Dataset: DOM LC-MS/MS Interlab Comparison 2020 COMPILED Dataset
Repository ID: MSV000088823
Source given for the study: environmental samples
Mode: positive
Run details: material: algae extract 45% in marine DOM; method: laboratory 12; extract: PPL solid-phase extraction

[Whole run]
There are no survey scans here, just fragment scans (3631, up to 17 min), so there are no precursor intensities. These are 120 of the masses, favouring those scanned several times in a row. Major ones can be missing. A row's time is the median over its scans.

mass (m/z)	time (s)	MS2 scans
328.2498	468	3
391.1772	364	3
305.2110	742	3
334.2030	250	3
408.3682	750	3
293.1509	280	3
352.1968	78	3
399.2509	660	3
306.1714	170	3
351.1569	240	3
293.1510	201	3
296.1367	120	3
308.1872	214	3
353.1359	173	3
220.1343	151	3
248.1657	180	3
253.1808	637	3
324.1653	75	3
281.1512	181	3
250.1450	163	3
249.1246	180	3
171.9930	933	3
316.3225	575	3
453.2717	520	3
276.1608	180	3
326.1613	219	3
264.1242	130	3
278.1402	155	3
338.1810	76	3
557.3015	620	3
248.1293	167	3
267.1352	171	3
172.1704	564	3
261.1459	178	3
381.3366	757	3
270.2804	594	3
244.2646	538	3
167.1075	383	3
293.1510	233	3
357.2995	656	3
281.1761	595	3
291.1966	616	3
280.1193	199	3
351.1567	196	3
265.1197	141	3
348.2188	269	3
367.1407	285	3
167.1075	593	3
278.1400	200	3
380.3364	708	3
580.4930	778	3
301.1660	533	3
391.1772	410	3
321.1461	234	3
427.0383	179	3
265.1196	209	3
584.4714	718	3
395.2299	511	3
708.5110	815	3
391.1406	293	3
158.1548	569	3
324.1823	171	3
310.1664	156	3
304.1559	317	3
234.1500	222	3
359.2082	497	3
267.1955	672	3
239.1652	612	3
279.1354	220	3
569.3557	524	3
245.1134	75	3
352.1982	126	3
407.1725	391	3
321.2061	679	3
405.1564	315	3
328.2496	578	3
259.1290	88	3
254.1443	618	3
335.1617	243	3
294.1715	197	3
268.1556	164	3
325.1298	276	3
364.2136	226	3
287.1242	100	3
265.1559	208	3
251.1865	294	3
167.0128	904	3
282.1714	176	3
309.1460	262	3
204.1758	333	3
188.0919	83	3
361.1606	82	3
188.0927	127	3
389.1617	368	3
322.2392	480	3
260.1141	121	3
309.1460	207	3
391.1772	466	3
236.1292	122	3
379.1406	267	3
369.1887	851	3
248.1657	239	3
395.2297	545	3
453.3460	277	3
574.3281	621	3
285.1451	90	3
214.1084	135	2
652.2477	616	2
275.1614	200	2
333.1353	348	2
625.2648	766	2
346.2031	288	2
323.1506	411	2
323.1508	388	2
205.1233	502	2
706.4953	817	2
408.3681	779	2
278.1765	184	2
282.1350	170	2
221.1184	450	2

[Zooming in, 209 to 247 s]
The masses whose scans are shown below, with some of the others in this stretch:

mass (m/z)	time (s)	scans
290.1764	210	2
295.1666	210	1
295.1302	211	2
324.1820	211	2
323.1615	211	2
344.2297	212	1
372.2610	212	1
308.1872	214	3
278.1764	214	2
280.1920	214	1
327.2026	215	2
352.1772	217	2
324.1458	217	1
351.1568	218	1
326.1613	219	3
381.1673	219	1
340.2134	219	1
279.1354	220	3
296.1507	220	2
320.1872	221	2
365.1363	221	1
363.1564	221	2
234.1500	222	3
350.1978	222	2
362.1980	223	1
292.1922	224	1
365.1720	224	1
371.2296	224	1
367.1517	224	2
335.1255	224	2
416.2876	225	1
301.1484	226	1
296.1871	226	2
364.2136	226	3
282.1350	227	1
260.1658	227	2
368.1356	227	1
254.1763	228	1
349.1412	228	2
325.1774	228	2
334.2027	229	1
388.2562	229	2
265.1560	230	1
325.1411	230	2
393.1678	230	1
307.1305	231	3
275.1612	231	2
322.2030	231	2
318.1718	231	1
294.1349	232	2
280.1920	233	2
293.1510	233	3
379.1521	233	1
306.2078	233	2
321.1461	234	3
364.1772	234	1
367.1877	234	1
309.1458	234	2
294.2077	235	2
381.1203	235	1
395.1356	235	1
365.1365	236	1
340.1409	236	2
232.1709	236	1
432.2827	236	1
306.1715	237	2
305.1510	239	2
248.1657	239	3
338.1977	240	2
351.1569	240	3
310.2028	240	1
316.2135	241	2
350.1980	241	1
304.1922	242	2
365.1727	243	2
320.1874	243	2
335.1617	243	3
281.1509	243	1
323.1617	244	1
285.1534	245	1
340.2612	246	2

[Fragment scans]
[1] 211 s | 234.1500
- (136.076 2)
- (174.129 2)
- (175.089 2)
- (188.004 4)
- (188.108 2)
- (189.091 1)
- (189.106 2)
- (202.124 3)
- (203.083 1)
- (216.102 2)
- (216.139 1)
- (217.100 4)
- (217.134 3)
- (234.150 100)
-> The ion is C14H20NO2+.
Annotated peaks: 234.150: C14H20NO2+ (precursor); 202.124: C13H16NO+ (loss of CH4O); 188.108: C12H14NO+ (loss of C2H6O); 174.129: C12H16N+ (loss of C2H4O2); 136.076: C8H10NO+ (loss of C6H10O)

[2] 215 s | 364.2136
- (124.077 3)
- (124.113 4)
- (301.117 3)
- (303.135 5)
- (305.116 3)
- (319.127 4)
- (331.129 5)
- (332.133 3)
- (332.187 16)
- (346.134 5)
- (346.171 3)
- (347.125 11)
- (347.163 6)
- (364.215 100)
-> Best ion formula, uncertain: C20H30NO5+. This scan alone may not settle the call.

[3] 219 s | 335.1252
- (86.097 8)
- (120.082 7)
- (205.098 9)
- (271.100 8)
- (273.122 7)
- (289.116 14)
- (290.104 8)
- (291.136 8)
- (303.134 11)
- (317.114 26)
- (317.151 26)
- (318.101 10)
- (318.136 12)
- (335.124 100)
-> Best ion formula, uncertain: C16H19N2O6+.
Annotated peaks: 335.124: C16H19N2O6+ (precursor); 317.114: C16H17N2O5+ (loss of H2O); 291.136: C15H19N2O4+ (loss of CO2); 290.104: C15H16NO5+ (loss of CH3NO); 205.098: C11H13N2O2+; 120.082: C8H10N+; 86.097: C5H12N+

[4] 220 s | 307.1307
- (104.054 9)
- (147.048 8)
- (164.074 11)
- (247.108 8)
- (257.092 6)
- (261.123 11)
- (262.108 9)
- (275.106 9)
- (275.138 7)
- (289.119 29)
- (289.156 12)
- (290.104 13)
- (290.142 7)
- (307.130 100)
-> The ion is C15H19N2O5+. This scan alone may not settle the call.
Annotated peaks: 307.130: C15H19N2O5+ (precursor); 290.104: C15H16NO5+ (loss of NH3); 289.119: C15H17N2O4+ (loss of H2O); 262.108: C14H16NO4+ (loss of CH3NO)

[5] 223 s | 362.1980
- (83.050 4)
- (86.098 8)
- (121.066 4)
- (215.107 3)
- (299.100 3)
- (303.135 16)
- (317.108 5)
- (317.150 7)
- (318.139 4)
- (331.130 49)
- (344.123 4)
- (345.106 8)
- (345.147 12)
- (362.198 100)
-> Best ion formula, uncertain: C20H28NO5+.

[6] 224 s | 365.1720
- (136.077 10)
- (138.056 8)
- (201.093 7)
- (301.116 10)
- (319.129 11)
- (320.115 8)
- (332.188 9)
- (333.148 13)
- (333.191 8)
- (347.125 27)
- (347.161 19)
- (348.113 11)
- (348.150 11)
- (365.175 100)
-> Best ion formula, uncertain: C18H25N2O6+.
Annotated peaks: 365.175: C18H25N2O6+ (precursor); 347.161: C18H23N2O5+ (loss of H2O); 333.148: C17H21N2O5+ (loss of CH4O); 320.115: C16H18NO6+ (loss of C2H7N); 319.129: C16H19N2O5+ (loss of C2H6O); 201.093: C13H13O2+; 138.056: C7H8NO2+; 136.077: C8H10NO+

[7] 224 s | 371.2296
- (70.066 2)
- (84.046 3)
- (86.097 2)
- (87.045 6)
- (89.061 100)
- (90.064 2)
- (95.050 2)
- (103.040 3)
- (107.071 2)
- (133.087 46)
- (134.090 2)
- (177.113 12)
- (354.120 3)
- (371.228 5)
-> Likely Octaethylene glycol, OCCOCCOCCOCCOCCOCCOCCOCCO (C16H34O9, [M+H]+).
Annotated peaks: 371.228: C16H35O9+ (precursor); 177.113: C8H17O4+ (piece *CCOCCOCCOCCO); 89.061: C4H9O2+ (piece *CCOCCO); 87.045: C4H7O2+
Candidates for C16H34O9 [M+H]+, with the chance of each: Octaethylene glycol, OCCOCCOCCOCCOCCOCCOCCOCCO 0.89; something else 0.11

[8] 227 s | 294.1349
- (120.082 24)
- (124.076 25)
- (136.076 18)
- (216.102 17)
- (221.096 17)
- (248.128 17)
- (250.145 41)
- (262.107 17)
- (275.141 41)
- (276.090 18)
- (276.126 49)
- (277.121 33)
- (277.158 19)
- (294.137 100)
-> C15H20NO5+; most likely C15H19NO5 as [M+H]+. No structure assigned.
Annotated peaks: 294.137: C15H20NO5+ (precursor); 276.126: C15H18NO4+ (loss of H2O); 250.145: C14H20NO3+ (loss of CO2); 136.076: C8H10NO+; 124.076: C7H10NO+; 120.082: C8H10N+

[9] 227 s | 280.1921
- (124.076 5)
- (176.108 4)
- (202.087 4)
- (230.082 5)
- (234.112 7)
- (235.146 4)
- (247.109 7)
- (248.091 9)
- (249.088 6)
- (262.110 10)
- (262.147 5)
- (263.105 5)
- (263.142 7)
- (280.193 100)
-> Best ion formula, uncertain: C16H26NO3+. This scan alone may not settle the call.

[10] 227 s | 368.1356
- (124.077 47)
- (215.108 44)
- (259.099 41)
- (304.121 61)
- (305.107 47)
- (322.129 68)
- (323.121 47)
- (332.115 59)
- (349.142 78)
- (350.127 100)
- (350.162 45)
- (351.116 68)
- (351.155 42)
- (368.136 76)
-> Best ion formula, uncertain: C17H22NO8+.
Annotated peaks: 368.136: C17H22NO8+ (precursor); 350.127: C17H20NO7+ (loss of H2O); 332.115: C17H18NO6+ (loss of 2 H2O); 304.121: C16H18NO5+ (loss of CH2O2 + H2O); 259.099: C15H15O4+; 215.108: C14H15O2+; 124.077: C7H10NO+

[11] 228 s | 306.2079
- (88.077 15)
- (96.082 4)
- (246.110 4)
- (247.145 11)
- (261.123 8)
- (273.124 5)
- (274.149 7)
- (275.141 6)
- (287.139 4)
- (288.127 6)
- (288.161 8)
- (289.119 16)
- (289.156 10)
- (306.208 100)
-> The ion is C18H28NO3+. This scan alone may not settle the call.

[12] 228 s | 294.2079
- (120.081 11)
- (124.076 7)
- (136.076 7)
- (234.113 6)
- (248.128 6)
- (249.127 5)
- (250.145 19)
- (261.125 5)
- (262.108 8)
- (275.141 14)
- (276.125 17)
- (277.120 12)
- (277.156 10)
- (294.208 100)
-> By mass alone: 136.076 C8H10NO+, 124.076 C7H10NO+, 120.081 C8H10N+.

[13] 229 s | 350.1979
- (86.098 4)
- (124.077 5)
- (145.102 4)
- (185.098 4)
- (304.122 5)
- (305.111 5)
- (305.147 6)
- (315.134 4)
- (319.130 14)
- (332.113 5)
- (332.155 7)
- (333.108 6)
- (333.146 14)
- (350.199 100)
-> Best ion formula, uncertain: C19H28NO5+. This scan alone may not settle the call.

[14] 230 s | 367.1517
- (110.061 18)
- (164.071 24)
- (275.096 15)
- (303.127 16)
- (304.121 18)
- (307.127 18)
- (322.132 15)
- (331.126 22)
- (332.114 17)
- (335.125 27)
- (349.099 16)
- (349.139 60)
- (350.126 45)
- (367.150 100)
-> Losses from the precursor: NH3 to 350.126, CH4O to 335.125, H2O + NH3 to 332.114, C8H13NO5 to 164.071. By mass alone: 110.061 C6H8NO+.

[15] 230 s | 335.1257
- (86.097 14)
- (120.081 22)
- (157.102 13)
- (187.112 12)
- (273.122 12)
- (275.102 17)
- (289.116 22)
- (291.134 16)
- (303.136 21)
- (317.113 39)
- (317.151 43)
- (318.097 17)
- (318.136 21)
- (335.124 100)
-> The ion is C16H19N2O6+.
Annotated peaks: 335.124: C16H19N2O6+ (precursor); 291.134: C15H19N2O4+ (loss of CO2); 187.112: C13H15O+; 157.102: C12H13+; 120.081: C8H10N+; 86.097: C5H12N+

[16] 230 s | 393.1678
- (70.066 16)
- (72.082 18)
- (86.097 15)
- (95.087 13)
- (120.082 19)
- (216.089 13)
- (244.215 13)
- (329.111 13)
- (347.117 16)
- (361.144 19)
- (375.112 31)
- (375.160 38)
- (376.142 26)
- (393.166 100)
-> Reads as metal adduct ion.

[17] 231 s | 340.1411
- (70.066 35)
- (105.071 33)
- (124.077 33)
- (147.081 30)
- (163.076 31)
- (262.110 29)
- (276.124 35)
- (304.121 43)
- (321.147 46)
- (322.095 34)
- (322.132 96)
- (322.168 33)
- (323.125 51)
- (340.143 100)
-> Best ion formula, uncertain: C16H22NO7+.
Annotated peaks: 340.143: C16H22NO7+ (precursor); 304.121: C16H18NO5+ (loss of 2 H2O); 276.124: C15H18NO4+ (loss of CH2O2 + H2O); 262.110: C14H16NO4+ (loss of C2H6O3); 163.076: C10H11O2+; 147.081: C10H11O+; 124.077: C7H10NO+; 105.071: C8H9+; 70.066: C4H8N+

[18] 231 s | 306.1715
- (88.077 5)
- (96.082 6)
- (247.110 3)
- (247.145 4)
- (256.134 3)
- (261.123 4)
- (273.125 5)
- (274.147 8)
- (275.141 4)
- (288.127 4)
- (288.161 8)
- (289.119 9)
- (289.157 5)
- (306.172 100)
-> The ion is C17H24NO4+.
Annotated peaks: 306.172: C17H24NO4+ (precursor); 288.161: C17H22NO3+ (loss of H2O); 274.147: C16H20NO3+ (loss of CH4O); 256.134: C16H18NO2+; 96.082: C6H10N+; 88.077: C4H10NO+

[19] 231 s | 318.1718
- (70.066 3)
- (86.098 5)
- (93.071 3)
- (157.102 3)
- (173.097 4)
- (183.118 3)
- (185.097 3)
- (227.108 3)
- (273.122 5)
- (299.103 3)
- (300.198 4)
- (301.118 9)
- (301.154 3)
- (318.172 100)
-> The ion is C18H24NO4+. This scan alone may not settle the call.
Annotated peaks: 318.172: C18H24NO4+ (precursor); 227.108: C15H15O2+ (loss of C3H9NO2); 185.097: C13H13O+; 183.118: C14H15+; 173.097: C12H13O+; 157.102: C12H13+; 93.071: C7H9+; 86.098: C5H12N+; 70.066: C4H8N+

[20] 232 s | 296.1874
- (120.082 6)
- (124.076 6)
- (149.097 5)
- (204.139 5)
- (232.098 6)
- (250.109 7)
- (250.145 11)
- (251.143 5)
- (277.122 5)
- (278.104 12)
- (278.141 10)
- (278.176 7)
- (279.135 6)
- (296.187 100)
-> Best ion formula, uncertain: C16H26NO4+.
Annotated peaks: 296.187: C16H26NO4+ (precursor); 278.176: C16H24NO3+ (loss of H2O); 250.145: C14H20NO3+ (loss of C2H6O); 204.139: C13H18NO+ (loss of C3H8O3); 149.097: C10H13O+; 124.076: C7H10NO+; 120.082: C8H10N+

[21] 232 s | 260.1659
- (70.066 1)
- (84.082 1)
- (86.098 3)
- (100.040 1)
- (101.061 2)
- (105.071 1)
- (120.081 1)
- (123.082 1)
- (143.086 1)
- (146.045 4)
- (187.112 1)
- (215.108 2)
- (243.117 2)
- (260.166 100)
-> The ion is C16H22NO2+.
Annotated peaks: 260.166: C16H22NO2+ (precursor); 215.108: C14H15O2+ (loss of C2H7N); 187.112: C13H15O+ (loss of C3H7NO); 143.086: C11H11+; 120.081: C8H10N+; 105.071: C8H9+; 101.061: C5H9O2+; 100.040: C4H6NO2+; 86.098: C5H12N+; 84.082: C5H10N+; 70.066: C4H8N+

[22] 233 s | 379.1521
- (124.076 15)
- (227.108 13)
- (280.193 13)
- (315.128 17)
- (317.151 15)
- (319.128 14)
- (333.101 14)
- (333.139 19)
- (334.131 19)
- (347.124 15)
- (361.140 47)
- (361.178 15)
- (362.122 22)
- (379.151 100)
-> Losses from the precursor: CH3NO to 334.131. By mass alone: 124.076 C7H10NO+.

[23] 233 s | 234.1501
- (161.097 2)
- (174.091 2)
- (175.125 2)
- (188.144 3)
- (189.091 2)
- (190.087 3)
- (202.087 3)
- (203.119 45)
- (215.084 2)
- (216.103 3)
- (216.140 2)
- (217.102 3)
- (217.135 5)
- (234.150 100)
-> Best ion formula, uncertain: C14H20NO2+. This scan alone may not settle the call.

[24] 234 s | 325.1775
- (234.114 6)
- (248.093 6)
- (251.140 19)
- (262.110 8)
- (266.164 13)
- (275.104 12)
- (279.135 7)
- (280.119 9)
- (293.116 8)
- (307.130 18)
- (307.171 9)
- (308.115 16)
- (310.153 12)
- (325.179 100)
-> Best ion formula, uncertain: C16H25N2O5+.
Annotated peaks: 325.179: C16H25N2O5+ (precursor); 310.153: C15H22N2O5+•; 280.119: C14H18NO5+ (loss of C2H7N); 279.135: C14H19N2O4+ (loss of C2H6O); 266.164: C14H22N2O3+•; 262.110: C14H16NO4+; 251.140: C13H19N2O3+ (loss of C3H6O2); 248.093: C13H14NO4+; 234.114: C13H16NO3+ (loss of C3H9NO2)

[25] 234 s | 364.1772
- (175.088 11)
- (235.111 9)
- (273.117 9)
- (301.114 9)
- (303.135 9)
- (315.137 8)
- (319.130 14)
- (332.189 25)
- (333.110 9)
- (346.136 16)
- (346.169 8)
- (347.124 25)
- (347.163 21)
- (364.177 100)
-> The ion is C19H26NO6+.

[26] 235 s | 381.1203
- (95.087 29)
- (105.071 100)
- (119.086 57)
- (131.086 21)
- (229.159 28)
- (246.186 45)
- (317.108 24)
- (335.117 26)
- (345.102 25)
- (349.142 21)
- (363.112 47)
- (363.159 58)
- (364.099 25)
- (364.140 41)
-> Best ion formula, uncertain: C18H21O9+.

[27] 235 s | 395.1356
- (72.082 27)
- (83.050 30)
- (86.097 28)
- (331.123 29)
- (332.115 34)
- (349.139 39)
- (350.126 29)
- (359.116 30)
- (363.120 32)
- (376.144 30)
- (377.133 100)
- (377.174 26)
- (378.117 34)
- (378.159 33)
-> Reads as metal adduct ion.

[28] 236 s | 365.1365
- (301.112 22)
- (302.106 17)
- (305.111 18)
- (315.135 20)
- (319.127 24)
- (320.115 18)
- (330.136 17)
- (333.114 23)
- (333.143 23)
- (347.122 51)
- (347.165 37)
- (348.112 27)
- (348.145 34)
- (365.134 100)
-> Losses from the precursor: CH3NO to 320.115.

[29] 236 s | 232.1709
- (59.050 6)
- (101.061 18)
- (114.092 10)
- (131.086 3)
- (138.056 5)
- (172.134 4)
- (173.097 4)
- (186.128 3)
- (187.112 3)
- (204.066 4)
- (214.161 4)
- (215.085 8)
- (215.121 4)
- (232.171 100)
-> Best ion formula, uncertain: C15H22NO+.

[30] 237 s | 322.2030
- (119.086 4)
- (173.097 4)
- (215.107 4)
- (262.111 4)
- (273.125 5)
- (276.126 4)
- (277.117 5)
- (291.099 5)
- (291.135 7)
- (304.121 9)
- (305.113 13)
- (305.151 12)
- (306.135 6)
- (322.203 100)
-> Best ion formula, uncertain: C18H28NO4+.

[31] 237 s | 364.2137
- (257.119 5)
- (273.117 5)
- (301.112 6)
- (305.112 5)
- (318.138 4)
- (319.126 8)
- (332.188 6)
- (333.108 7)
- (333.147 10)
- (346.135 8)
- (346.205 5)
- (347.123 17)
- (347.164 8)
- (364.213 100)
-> Best ion formula, uncertain: C20H30NO5+.

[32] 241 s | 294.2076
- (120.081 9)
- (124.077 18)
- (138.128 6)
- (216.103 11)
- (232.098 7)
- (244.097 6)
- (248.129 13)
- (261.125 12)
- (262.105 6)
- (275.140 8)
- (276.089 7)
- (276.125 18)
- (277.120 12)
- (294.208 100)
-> The ion is C17H28NO3+.

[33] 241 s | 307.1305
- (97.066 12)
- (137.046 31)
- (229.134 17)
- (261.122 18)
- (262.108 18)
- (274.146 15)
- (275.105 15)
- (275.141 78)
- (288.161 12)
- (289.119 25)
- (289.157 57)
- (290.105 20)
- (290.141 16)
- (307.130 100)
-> Best ion formula, uncertain: C15H19N2O5+. This scan alone may not settle the call.

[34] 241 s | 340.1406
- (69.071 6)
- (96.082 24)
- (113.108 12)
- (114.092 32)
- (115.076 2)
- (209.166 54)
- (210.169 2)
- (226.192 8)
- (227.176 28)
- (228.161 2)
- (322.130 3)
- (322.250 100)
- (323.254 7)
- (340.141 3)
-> The ion is C16H22NO7+. This scan alone may not settle the call. Some main peaks are unassigned, so the spectrum may be mixed.

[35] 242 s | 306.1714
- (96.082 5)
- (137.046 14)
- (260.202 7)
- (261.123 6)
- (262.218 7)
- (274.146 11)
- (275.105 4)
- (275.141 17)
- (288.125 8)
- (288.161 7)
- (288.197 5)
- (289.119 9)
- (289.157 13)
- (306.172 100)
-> The ion is C17H24NO4+. This scan alone may not settle the call.

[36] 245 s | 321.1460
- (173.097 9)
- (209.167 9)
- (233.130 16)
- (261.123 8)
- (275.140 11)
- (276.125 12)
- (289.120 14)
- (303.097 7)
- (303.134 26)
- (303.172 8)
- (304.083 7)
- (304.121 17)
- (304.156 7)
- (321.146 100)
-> Best ion formula, uncertain: C16H21N2O5+.
Annotated peaks: 321.146: C16H21N2O5+ (precursor); 304.121: C16H18NO5+ (loss of NH3); 289.120: C15H17N2O4+ (loss of CH4O); 276.125: C15H18NO4+ (loss of CH3NO); 275.140: C15H19N2O3+ (loss of CH2O2); 233.130: C13H17N2O2+ (loss of C3H4O3); 173.097: C12H13O+

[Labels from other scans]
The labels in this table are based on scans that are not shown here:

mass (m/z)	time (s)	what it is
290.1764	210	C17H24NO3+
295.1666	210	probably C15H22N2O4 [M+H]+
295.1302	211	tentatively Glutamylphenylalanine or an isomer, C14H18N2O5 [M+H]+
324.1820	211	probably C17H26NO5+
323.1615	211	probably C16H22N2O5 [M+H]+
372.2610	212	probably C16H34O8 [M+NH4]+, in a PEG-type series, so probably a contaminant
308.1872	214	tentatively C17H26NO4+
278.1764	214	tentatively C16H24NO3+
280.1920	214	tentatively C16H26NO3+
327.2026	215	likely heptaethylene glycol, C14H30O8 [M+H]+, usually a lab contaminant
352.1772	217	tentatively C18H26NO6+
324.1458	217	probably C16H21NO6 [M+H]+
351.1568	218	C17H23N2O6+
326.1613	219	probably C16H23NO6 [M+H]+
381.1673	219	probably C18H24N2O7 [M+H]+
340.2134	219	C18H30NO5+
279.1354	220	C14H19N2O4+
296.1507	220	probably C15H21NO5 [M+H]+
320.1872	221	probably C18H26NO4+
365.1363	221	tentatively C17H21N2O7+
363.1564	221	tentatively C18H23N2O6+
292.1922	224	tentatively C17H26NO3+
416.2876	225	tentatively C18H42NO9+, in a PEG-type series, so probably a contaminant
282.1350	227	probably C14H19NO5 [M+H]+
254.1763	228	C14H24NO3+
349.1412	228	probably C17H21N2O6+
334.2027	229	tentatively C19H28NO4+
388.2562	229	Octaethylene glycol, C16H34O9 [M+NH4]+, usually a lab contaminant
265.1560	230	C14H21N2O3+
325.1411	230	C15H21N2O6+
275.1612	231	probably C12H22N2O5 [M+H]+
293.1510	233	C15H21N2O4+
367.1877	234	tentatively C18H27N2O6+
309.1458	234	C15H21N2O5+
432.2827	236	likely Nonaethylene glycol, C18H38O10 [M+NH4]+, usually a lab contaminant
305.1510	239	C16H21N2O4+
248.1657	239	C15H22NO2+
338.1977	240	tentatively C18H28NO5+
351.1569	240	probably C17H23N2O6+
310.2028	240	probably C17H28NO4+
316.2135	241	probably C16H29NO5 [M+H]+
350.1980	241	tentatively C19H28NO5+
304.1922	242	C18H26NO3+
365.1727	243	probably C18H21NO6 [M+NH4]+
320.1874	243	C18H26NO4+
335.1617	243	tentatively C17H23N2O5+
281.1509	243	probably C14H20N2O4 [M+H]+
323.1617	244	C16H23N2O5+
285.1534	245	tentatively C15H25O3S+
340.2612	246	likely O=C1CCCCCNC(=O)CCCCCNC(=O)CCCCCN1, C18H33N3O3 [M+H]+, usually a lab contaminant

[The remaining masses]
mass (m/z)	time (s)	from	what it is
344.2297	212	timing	probably [M+NH4]+ of the molecule that gives 327.2026 (likely heptaethylene glycol), usually a lab contaminant
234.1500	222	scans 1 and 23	C14H20NO2+
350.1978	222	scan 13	tentatively C19H28NO5+
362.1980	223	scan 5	tentatively C20H28NO5+
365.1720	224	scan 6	tentatively C18H25N2O6+
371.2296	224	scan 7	likely Octaethylene glycol, C16H34O9 [M+H]+, usually a lab contaminant
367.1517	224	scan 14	unlabelled
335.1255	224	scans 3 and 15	tentatively C16H19N2O6+
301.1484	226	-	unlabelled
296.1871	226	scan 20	tentatively C16H26NO4+
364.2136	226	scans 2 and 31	tentatively C20H30NO5+
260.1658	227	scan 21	C16H22NO2+
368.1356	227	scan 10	tentatively C17H22NO8+
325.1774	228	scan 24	tentatively C16H25N2O5+
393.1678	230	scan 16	probably a metal adduct ion
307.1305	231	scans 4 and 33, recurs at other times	probably C15H19N2O5+ (perhaps background, or a peak's tail)
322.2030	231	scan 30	tentatively C18H28NO4+
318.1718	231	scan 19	probably C18H24NO4+
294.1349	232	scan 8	probably C15H19NO5 [M+H]+
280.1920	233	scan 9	tentatively C16H26NO3+
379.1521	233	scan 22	unlabelled
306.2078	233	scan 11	probably C18H28NO3+
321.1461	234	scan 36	tentatively C16H21N2O5+
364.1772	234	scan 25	probably C19H26NO6+
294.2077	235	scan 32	probably C17H28NO3+
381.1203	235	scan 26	tentatively C18H21O9+
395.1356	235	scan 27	probably a metal adduct ion
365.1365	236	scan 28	unlabelled
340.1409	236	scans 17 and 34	tentatively C16H22NO7+
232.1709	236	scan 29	tentatively C15H22NO+
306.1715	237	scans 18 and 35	C17H24NO4+

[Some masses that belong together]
- At 215 s, 2 masses probably come from one molecule, likely heptaethylene glycol (C14H30O8), usually a lab contaminant: 327.2026 [M+H]+ and 344.2297 [M+NH4]+.